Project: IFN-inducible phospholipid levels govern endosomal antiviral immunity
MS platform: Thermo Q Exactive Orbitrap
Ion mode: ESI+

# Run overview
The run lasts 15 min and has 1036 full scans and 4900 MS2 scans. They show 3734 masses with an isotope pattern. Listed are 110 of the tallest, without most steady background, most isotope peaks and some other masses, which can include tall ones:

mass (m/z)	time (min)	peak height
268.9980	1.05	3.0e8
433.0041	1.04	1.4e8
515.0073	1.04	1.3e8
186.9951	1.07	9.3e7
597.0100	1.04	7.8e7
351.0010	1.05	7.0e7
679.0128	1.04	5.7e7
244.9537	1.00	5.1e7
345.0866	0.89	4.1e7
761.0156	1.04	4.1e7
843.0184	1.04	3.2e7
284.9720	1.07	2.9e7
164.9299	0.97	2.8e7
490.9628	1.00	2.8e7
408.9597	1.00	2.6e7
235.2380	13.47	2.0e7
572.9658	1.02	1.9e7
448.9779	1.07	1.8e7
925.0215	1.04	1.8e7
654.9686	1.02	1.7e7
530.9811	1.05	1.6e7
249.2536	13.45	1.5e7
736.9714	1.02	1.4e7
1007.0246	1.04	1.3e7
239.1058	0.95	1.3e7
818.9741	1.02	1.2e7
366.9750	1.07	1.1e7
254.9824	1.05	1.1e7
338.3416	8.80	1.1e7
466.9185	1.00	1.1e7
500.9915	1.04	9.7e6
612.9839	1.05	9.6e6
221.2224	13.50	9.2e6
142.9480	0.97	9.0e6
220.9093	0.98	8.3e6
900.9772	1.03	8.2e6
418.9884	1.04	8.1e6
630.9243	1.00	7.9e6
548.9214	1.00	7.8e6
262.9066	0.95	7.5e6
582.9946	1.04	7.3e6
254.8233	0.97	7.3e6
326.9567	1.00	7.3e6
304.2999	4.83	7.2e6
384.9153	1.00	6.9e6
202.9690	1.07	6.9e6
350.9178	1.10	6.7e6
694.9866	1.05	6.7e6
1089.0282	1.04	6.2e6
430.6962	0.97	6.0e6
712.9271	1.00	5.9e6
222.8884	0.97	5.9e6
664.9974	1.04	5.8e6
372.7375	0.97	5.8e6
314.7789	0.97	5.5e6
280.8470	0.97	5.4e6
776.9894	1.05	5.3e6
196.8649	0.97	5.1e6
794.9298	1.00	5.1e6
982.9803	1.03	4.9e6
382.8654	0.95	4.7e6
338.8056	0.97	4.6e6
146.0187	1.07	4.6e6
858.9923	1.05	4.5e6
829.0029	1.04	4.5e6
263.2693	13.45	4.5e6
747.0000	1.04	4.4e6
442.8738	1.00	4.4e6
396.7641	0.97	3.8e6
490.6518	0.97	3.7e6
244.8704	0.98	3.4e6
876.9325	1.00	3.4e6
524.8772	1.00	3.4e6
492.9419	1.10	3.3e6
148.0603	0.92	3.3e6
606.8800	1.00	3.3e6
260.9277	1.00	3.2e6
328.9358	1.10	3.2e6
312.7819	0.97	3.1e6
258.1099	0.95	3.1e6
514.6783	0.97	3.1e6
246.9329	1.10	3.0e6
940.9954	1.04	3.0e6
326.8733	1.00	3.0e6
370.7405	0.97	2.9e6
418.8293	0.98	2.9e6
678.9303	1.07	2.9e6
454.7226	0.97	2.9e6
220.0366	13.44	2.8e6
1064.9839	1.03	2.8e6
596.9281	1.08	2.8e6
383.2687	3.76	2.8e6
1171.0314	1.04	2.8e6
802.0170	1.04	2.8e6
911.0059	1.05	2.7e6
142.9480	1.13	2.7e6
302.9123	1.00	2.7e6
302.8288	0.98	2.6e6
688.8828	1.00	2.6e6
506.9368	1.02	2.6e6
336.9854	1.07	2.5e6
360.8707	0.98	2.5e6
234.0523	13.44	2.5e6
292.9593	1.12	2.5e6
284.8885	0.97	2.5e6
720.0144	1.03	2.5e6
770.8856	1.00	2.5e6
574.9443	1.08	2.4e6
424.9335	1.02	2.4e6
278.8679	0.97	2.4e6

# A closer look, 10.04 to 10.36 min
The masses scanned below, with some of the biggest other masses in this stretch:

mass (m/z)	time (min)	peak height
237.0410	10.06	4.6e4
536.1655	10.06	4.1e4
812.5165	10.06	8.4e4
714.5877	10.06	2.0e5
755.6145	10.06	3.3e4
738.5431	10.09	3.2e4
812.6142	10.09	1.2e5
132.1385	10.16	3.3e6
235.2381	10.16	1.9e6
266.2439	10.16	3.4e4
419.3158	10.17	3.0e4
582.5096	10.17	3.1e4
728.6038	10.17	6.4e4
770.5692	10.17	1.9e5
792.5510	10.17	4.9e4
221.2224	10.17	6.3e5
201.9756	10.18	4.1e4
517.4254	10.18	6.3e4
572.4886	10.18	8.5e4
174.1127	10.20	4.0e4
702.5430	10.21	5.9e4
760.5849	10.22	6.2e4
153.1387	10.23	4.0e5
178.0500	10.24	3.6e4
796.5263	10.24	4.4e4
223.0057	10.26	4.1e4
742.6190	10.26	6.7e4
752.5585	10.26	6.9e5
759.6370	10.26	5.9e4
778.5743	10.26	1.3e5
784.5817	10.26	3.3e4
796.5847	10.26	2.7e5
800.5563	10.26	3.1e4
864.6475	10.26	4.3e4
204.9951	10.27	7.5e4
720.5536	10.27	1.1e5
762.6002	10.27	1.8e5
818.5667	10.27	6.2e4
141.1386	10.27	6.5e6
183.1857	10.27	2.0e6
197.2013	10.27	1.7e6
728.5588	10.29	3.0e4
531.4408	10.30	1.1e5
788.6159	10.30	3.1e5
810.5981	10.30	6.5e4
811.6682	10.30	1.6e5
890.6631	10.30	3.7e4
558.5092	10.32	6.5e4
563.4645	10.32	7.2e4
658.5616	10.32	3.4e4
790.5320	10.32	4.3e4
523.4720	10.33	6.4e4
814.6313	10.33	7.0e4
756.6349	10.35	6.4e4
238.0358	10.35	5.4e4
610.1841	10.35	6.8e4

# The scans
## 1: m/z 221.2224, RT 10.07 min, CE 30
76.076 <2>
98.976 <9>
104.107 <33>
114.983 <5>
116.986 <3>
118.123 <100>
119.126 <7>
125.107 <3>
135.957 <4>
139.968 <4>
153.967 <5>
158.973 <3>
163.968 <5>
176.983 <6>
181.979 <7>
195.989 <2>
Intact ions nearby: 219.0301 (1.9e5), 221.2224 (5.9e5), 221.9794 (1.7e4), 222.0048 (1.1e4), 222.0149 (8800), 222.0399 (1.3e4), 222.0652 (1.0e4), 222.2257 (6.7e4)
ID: By mass alone: 118.123 C6H16NO+, 104.107 C5H14NO+.

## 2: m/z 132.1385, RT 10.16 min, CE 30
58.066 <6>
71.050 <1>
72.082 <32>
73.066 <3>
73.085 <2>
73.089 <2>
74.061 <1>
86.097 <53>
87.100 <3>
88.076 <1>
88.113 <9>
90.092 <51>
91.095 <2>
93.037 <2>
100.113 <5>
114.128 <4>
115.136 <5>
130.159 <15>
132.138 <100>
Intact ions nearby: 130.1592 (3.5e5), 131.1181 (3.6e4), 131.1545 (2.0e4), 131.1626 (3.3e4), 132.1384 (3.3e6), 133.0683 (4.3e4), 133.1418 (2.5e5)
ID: Ion formula C7H18NO+; adduct and structure open. Class: Organonitrogen compounds.
Peak formulas, by exact mass: 58.066 C3H8N+ loss of C4H10O | 72.082 C4H10N+ loss of C3H8O | 73.066 C4H9O+ loss of C3H9N | 86.097 C5H12N+ loss of C2H6O | 88.113 C5H14N+ loss of C2H4O | 90.092 C4H12NO+ loss of C3H6 | 100.113 C6H14N+ loss of CH4O | 114.128 C7H16N+ loss of H2O | 132.138 precursor

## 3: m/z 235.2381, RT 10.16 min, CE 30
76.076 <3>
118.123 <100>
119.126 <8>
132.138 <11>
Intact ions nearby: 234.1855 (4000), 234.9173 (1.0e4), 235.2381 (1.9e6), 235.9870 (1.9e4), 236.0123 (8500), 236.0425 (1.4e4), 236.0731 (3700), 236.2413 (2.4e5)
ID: Tentative composition C12H31N2O2+. This spectrum alone may not be enough to confirm it.
Peak formulas, by exact mass: 118.123 C6H16NO+ | 132.138 C7H18NO+

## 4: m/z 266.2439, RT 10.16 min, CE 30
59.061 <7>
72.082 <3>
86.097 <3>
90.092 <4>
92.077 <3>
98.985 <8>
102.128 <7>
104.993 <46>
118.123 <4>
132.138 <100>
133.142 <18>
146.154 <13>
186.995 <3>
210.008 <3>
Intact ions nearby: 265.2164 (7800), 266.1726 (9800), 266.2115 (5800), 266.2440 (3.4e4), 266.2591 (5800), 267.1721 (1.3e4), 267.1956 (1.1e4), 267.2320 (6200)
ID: By mass alone: 132.138 C7H18NO+, 102.128 C6H16N+.

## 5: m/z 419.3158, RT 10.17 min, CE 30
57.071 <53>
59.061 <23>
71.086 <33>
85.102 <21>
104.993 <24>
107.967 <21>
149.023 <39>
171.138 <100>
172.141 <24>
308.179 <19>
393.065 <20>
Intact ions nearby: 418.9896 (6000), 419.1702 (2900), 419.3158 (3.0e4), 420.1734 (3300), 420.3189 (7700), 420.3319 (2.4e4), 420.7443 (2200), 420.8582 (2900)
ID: Ion C26H43O4+, likely [M+H]+ of C26H42O4; structure open. Class: Benzene and substituted derivatives.
Peak formulas, by exact mass: 57.071 C4H9+ | 71.086 C5H11+ | 85.102 C6H13+ | 149.023 C8H5O3+ | 171.138 C10H19O2+
Chance of each structure for C26H42O4 [M+H]+: Octyl decyl phthalate, CCCCCCCCCCOC(=O)c1ccccc1C(=O)OCCCCCCCC, p=0.06 | Diisononyl phthalate, CC(C)CCCCCCOC(=O)c1ccccc1C(=O)OCCCCCCC(C)C, p=0.04 | none of these, p=0.90

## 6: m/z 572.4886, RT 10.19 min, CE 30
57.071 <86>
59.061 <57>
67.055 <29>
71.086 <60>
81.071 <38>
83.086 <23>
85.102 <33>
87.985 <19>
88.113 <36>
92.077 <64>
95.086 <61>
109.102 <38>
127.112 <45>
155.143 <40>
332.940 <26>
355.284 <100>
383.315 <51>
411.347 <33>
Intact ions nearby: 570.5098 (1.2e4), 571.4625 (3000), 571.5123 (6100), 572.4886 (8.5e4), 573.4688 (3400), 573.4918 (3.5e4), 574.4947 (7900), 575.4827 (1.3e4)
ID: Ion formula C33H66NO6+; adduct and structure open. Class: Glycerolipids.
Peak formulas, by exact mass: 57.071 C4H9+ | 67.055 C5H7+ | 71.086 C5H11+ | 81.071 C6H9+ | 83.086 C6H11+ | 85.102 C6H13+ | 95.086 C7H11+ | 109.102 C8H13+ | 127.112 C8H15O+ | 155.143 C10H19O+

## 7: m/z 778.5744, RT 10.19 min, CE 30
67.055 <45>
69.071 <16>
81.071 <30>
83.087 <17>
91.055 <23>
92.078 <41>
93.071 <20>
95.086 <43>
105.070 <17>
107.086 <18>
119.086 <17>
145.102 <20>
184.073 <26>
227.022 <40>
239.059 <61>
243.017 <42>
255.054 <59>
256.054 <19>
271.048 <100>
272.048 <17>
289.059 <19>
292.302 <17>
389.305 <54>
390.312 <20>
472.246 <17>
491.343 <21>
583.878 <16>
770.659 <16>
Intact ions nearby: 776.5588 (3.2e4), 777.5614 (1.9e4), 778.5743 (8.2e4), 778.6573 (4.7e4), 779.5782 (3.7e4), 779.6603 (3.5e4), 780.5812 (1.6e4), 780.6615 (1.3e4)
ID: Tentative composition C45H81NO7P+. Class: Glycerophospholipids.
Peak formulas, by exact mass: 67.055 C5H7+ | 69.071 C5H9+ | 81.071 C6H9+ | 83.087 C6H11+ | 91.055 C7H7+ | 93.071 C7H9+ | 95.086 C7H11+ | 105.070 C8H9+ | 107.086 C8H11+ | 119.086 C9H11+ | 145.102 C11H13+ | 239.059 C14H9NO3+• | 255.054 C14H9NO4+• | 272.048 C14H11NO3P+

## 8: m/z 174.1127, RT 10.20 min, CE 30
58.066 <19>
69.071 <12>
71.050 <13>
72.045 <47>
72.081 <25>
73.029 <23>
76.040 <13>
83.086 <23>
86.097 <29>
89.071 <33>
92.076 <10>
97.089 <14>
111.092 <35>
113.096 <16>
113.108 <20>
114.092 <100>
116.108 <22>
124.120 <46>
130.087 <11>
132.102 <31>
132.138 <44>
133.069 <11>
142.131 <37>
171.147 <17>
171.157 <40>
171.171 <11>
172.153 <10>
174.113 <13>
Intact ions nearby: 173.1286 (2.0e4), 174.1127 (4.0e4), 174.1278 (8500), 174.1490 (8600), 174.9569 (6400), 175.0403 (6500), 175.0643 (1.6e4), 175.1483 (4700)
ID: Ion C8H16NO3+, likely [M+H]+ of C8H15NO3; structure open.
Peak formulas, by exact mass: 58.066 C3H8N+ | 69.071 C5H9+ | 71.050 C4H7O+ | 72.045 C3H6NO+ | 72.081 C4H10N+ | 73.029 C3H5O2+ | 76.040 C2H6NO2+ loss of C6H10O | 83.086 C6H11+ loss of C2H5NO3 | 86.097 C5H12N+ loss of C3H4O3 | 113.096 C7H13O+ loss of CH3NO2 | 114.092 C6H12NO+ loss of C2H4O2 | 116.108 C6H14NO+ loss of C2H2O2 | 130.087 C6H12NO2+ loss of C2H4O | 132.102 C6H14NO2+ loss of C2H2O | 174.113 precursor

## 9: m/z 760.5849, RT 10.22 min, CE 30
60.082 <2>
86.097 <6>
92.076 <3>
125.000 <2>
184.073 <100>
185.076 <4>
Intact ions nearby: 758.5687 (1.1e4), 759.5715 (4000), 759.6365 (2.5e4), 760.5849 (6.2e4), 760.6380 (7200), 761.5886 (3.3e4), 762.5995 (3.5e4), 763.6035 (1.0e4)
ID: Lipid: PC 34:1 (C42H82NO8P, [M+H]+). Sum composition; the individual chains are not resolved.
Peak formulas, by exact mass: 86.097 C5H12N+ | 184.073 C5H15NO4P+

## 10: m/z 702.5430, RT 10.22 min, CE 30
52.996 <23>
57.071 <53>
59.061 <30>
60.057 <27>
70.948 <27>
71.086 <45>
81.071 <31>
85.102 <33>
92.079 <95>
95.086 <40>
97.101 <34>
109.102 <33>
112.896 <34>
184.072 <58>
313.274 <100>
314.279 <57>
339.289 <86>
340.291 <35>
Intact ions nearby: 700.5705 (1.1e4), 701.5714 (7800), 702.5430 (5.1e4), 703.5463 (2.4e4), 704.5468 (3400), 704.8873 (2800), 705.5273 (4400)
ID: Tentative composition C39H77NO7P+.

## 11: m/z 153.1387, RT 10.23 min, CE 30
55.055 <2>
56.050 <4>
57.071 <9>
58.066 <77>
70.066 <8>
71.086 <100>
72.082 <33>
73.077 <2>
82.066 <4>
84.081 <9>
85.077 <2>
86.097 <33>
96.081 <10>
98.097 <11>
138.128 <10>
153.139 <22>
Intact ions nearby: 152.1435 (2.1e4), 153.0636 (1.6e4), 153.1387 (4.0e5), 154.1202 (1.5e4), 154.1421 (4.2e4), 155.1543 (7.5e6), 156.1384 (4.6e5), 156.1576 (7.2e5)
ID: Ion formula C9H17N2+; adduct and structure open.
Peak formulas, by exact mass: 57.071 C4H9+ loss of C5H8N2 | 58.066 C3H8N+ loss of C6H9N | 70.066 C4H8N+ loss of C5H9N | 71.086 C5H11+ loss of C4H6N2 | 72.082 C4H10N+ loss of C5H7N | 82.066 C5H8N+ loss of C4H9N | 84.081 C5H10N+ loss of C4H7N | 86.097 C5H12N+ loss of C4H5N | 96.081 C6H10N+ loss of C3H7N | 98.097 C6H12N+ loss of C3H5N | 153.139 precursor

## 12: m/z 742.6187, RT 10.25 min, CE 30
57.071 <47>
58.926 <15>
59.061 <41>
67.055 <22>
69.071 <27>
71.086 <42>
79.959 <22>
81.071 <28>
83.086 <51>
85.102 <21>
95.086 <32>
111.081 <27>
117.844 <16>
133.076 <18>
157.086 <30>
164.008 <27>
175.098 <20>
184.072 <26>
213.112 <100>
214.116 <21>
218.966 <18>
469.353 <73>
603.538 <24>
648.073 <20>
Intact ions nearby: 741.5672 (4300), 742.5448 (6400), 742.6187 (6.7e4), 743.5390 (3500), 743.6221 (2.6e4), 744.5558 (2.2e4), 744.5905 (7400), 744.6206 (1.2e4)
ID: Tentative composition C43H84NO8+.
Peak formulas, by exact mass: 57.071 C4H9+ | 67.055 C5H7+ | 69.071 C5H9+ | 71.086 C5H11+ | 81.071 C6H9+ | 83.086 C6H11+ | 85.102 C6H13+ | 95.086 C7H11+ | 111.081 C7H11O+ | 157.086 C8H13O3+ | 175.098 C8H15O4+ | 213.112 C11H17O4+ | 469.353 C27H49O6+

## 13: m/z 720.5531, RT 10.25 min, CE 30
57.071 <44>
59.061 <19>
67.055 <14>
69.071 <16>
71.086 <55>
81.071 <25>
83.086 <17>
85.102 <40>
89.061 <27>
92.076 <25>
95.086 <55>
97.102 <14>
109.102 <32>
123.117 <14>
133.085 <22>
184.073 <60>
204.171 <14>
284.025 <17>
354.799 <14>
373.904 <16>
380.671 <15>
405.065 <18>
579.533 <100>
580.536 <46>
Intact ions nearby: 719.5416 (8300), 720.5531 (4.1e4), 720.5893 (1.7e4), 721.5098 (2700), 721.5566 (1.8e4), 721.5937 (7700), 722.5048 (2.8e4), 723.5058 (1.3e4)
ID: Ion formula C39H79NO8P+; adduct and structure open. Class: Glycerophospholipids.
Peak formulas, by exact mass: 57.071 C4H9+ | 67.055 C5H7+ | 69.071 C5H9+ | 71.086 C5H11+ | 81.071 C6H9+ | 83.086 C6H11+ | 85.102 C6H13+ | 95.086 C7H11+ | 97.102 C7H13+ | 109.102 C8H13+ | 123.117 C9H15+

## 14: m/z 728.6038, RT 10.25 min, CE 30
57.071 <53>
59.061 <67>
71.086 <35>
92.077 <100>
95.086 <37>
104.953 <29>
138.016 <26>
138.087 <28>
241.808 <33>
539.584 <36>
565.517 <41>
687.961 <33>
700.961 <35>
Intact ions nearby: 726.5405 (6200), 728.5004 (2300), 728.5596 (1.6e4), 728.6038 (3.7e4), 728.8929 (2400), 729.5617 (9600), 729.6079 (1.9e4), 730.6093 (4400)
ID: Tentative composition C42H82NO8+. Some main peaks are unassigned, so the spectrum may be mixed.

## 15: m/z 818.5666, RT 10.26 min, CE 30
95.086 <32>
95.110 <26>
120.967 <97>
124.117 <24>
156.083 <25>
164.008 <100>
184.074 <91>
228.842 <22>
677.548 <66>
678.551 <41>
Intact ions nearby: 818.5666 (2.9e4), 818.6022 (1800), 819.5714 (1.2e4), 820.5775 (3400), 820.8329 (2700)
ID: Ion formula C45H82NNaO8P+; adduct and structure open. Class: Glycerophospholipids. A better scan would help confirm this.
Peak formulas, by exact mass: 95.086 C7H11+ | 164.008 C2H8NNaO4P+

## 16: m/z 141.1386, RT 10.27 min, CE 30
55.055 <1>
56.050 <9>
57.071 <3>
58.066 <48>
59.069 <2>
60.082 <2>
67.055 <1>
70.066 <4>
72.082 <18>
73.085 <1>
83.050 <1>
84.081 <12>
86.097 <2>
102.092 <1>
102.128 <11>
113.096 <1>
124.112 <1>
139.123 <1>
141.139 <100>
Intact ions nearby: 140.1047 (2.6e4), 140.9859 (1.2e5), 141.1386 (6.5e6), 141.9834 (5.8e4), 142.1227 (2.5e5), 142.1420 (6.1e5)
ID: Ion C8H17N2+, likely [M+H]+ of C8H16N2; structure open.
Peak formulas, by exact mass: 56.050 C3H6N+ loss of C5H11N | 57.071 C4H9+ loss of C4H8N2 | 58.066 C3H8N+ loss of C5H9N | 70.066 C4H8N+ loss of C4H9N | 72.082 C4H10N+ loss of C4H7N | 84.081 C5H10N+ loss of C3H7N | 86.097 C5H12N+ loss of C3H5N | 102.128 C6H16N+ loss of C2HN | 141.139 precursor

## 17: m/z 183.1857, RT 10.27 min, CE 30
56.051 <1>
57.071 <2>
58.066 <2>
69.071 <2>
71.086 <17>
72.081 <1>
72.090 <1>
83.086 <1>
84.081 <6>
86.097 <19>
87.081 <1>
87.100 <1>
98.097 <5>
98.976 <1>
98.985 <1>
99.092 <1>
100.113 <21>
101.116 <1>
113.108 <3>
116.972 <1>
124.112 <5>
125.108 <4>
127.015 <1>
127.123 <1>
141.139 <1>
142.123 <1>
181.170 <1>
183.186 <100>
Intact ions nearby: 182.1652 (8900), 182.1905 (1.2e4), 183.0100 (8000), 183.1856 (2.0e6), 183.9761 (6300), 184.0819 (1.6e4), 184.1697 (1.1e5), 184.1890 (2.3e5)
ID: Ion formula C11H23N2+; adduct and structure open.
Peak formulas, by exact mass: 57.071 C4H9+ | 58.066 C3H8N+ | 69.071 C5H9+ | 71.086 C5H11+ | 72.081 C4H10N+ | 83.086 C6H11+ | 84.081 C5H10N+ loss of C6H13N | 86.097 C5H12N+ loss of C6H11N | 98.097 C6H12N+ loss of C5H11N | 99.092 C5H11N2+ loss of C6H12 | 100.113 C6H14N+ loss of C5H9N | 113.108 C6H13N2+ loss of C5H10 | 124.112 C8H14N+ loss of C3H9N | 125.108 C7H13N2+ loss of C4H10 | 127.123 C7H15N2+ loss of C4H8 | 141.139 C8H17N2+ loss of C3H6 | 183.186 precursor

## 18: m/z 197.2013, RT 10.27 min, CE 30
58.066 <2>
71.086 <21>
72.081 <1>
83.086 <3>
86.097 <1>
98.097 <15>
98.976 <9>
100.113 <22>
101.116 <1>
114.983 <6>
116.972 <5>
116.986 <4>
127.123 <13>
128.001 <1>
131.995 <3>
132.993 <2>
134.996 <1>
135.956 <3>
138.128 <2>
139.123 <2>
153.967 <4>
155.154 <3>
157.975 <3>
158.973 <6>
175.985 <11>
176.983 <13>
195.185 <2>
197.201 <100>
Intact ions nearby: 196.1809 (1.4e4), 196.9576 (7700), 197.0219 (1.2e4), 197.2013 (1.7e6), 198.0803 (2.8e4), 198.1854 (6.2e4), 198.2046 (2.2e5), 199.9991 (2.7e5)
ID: Tentative composition C12H25N2+. This spectrum alone may not be enough to confirm it.
Peak formulas, by exact mass: 58.066 C3H8N+ | 71.086 C5H11+ | 72.081 C4H10N+ | 83.086 C6H11+ | 86.097 C5H12N+ | 98.097 C6H12N+ loss of C6H13N | 100.113 C6H14N+ loss of C6H11N | 127.123 C7H15N2+ loss of C5H10 | 138.128 C9H16N+ loss of C3H9N | 139.123 C8H15N2+ loss of C4H10 | 197.201 precursor

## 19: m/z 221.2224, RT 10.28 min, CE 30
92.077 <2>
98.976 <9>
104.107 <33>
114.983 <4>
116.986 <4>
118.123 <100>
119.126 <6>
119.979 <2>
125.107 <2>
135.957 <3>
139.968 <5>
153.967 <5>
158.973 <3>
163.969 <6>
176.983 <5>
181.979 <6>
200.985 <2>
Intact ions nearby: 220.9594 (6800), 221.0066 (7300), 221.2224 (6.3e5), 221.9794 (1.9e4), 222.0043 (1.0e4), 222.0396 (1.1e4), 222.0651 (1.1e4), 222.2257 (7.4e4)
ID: By mass alone: 118.123 C6H16NO+, 104.107 C5H14NO+.

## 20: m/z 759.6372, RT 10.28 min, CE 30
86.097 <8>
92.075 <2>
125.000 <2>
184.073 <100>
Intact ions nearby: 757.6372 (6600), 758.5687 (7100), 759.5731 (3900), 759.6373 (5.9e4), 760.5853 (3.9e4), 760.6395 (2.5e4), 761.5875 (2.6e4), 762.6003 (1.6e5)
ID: Lipid: SM 38:1;O2 (C43H87N2O6P, [M+H]+).
Peak formulas, by exact mass: 86.097 C5H12N+ | 184.073 C5H15NO4P+

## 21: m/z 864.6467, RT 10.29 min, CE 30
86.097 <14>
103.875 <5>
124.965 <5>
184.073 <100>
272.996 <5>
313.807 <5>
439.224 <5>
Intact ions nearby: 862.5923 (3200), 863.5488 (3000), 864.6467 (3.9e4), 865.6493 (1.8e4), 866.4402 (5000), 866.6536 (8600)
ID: [M+H]+ of PC 42:5, C50H90NO8P (rule-based lipid annotation). Only the total of carbons and double bonds is known.
Peak formulas, by exact mass: 86.097 C5H12N+ | 184.073 C5H15NO4P+

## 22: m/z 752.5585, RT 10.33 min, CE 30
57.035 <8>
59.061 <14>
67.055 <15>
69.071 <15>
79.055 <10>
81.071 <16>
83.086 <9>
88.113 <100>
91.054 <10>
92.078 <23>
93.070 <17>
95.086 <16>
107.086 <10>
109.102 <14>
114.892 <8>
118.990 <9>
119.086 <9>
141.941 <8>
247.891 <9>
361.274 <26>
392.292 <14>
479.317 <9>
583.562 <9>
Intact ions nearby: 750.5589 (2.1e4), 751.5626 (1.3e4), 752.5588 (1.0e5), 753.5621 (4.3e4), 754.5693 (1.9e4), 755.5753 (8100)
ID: Ion formula C43H79NO7P+; adduct and structure open. Class: Glycerophospholipids.
Peak formulas, by exact mass: 57.035 C3H5O+ | 67.055 C5H7+ | 69.071 C5H9+ | 79.055 C6H7+ | 81.071 C6H9+ | 83.086 C6H11+ | 88.113 C5H14N+ | 91.054 C7H7+ | 93.070 C7H9+ | 95.086 C7H11+ | 107.086 C8H11+ | 109.102 C8H13+ | 118.990 C3H4O3P+ | 119.086 C9H11+

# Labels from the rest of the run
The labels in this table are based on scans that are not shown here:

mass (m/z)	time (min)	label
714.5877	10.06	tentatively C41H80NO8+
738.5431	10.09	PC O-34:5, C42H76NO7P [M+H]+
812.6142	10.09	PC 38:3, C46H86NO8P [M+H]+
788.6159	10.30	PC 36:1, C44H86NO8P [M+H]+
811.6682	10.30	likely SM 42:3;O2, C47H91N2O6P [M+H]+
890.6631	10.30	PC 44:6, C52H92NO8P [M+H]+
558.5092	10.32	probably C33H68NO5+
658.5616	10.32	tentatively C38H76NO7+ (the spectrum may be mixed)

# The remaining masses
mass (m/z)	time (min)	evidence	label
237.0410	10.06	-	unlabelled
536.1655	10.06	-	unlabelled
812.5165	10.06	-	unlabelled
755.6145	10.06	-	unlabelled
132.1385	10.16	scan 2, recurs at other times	C7H18NO+ (perhaps background, or a peak's tail)
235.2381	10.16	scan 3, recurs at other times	tentatively C12H31N2O2+ (perhaps background, or a peak's tail)
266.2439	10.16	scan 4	unlabelled
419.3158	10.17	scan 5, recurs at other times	probably C26H42O4 [M+H]+ (perhaps background, or a peak's tail)
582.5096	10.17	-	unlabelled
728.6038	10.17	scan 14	tentatively C42H82NO8+ (the spectrum may be mixed)
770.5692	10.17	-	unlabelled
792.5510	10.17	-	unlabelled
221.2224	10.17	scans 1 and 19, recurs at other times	unlabelled (perhaps background, or a peak's tail)
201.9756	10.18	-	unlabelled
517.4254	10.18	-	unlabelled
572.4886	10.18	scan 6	C33H66NO6+
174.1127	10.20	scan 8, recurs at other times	probably C8H15NO3 [M+H]+ (perhaps background, or a peak's tail)
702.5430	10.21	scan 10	tentatively C39H77NO7P+
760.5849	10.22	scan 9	PC 34:1, C42H82NO8P [M+H]+
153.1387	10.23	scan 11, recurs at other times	C9H17N2+ (perhaps background, or a peak's tail)
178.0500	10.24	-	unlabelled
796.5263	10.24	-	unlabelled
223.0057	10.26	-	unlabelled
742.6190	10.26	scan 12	tentatively C43H84NO8+
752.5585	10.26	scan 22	C43H79NO7P+
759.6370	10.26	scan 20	SM 38:1;O2, C43H87N2O6P [M+H]+
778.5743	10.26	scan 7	tentatively C45H81NO7P+
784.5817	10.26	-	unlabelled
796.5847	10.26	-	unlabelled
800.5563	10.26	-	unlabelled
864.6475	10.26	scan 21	PC 42:5, C50H90NO8P [M+H]+
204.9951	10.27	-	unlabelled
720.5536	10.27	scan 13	C39H79NO8P+
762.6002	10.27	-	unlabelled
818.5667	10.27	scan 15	probably C45H82NNaO8P+
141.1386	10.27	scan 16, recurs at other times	probably C8H16N2 [M+H]+ (perhaps background, or a peak's tail)
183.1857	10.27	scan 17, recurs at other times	C11H23N2+ (perhaps background, or a peak's tail)
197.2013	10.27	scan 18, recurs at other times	tentatively C12H25N2+ (perhaps background, or a peak's tail)
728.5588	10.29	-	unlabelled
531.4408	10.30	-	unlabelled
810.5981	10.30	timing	probably [M+Na]+ of the molecule that gives 788.6159 (PC 36:1)
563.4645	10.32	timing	probably [M+Na]+ of the molecule that gives 558.5092 (C33H64O5)
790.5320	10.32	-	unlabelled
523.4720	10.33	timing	probably [M+H-H2O]+ of the molecule that gives 558.5092 (C33H64O5)
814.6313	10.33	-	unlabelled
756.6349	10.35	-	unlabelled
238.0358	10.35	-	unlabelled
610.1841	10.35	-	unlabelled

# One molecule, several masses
- At 10.30 min, 2 masses probably come from one molecule, PC 36:1 (C44H86NO8P): 788.6159 [M+H]+ and 810.5981 [M+Na]+.
- At 10.32 min, 3 masses probably come from one molecule, C33H64O5: 558.5092 [M+NH4]+, 563.4645 [M+Na]+ and 523.4720 [M+H-H2O]+.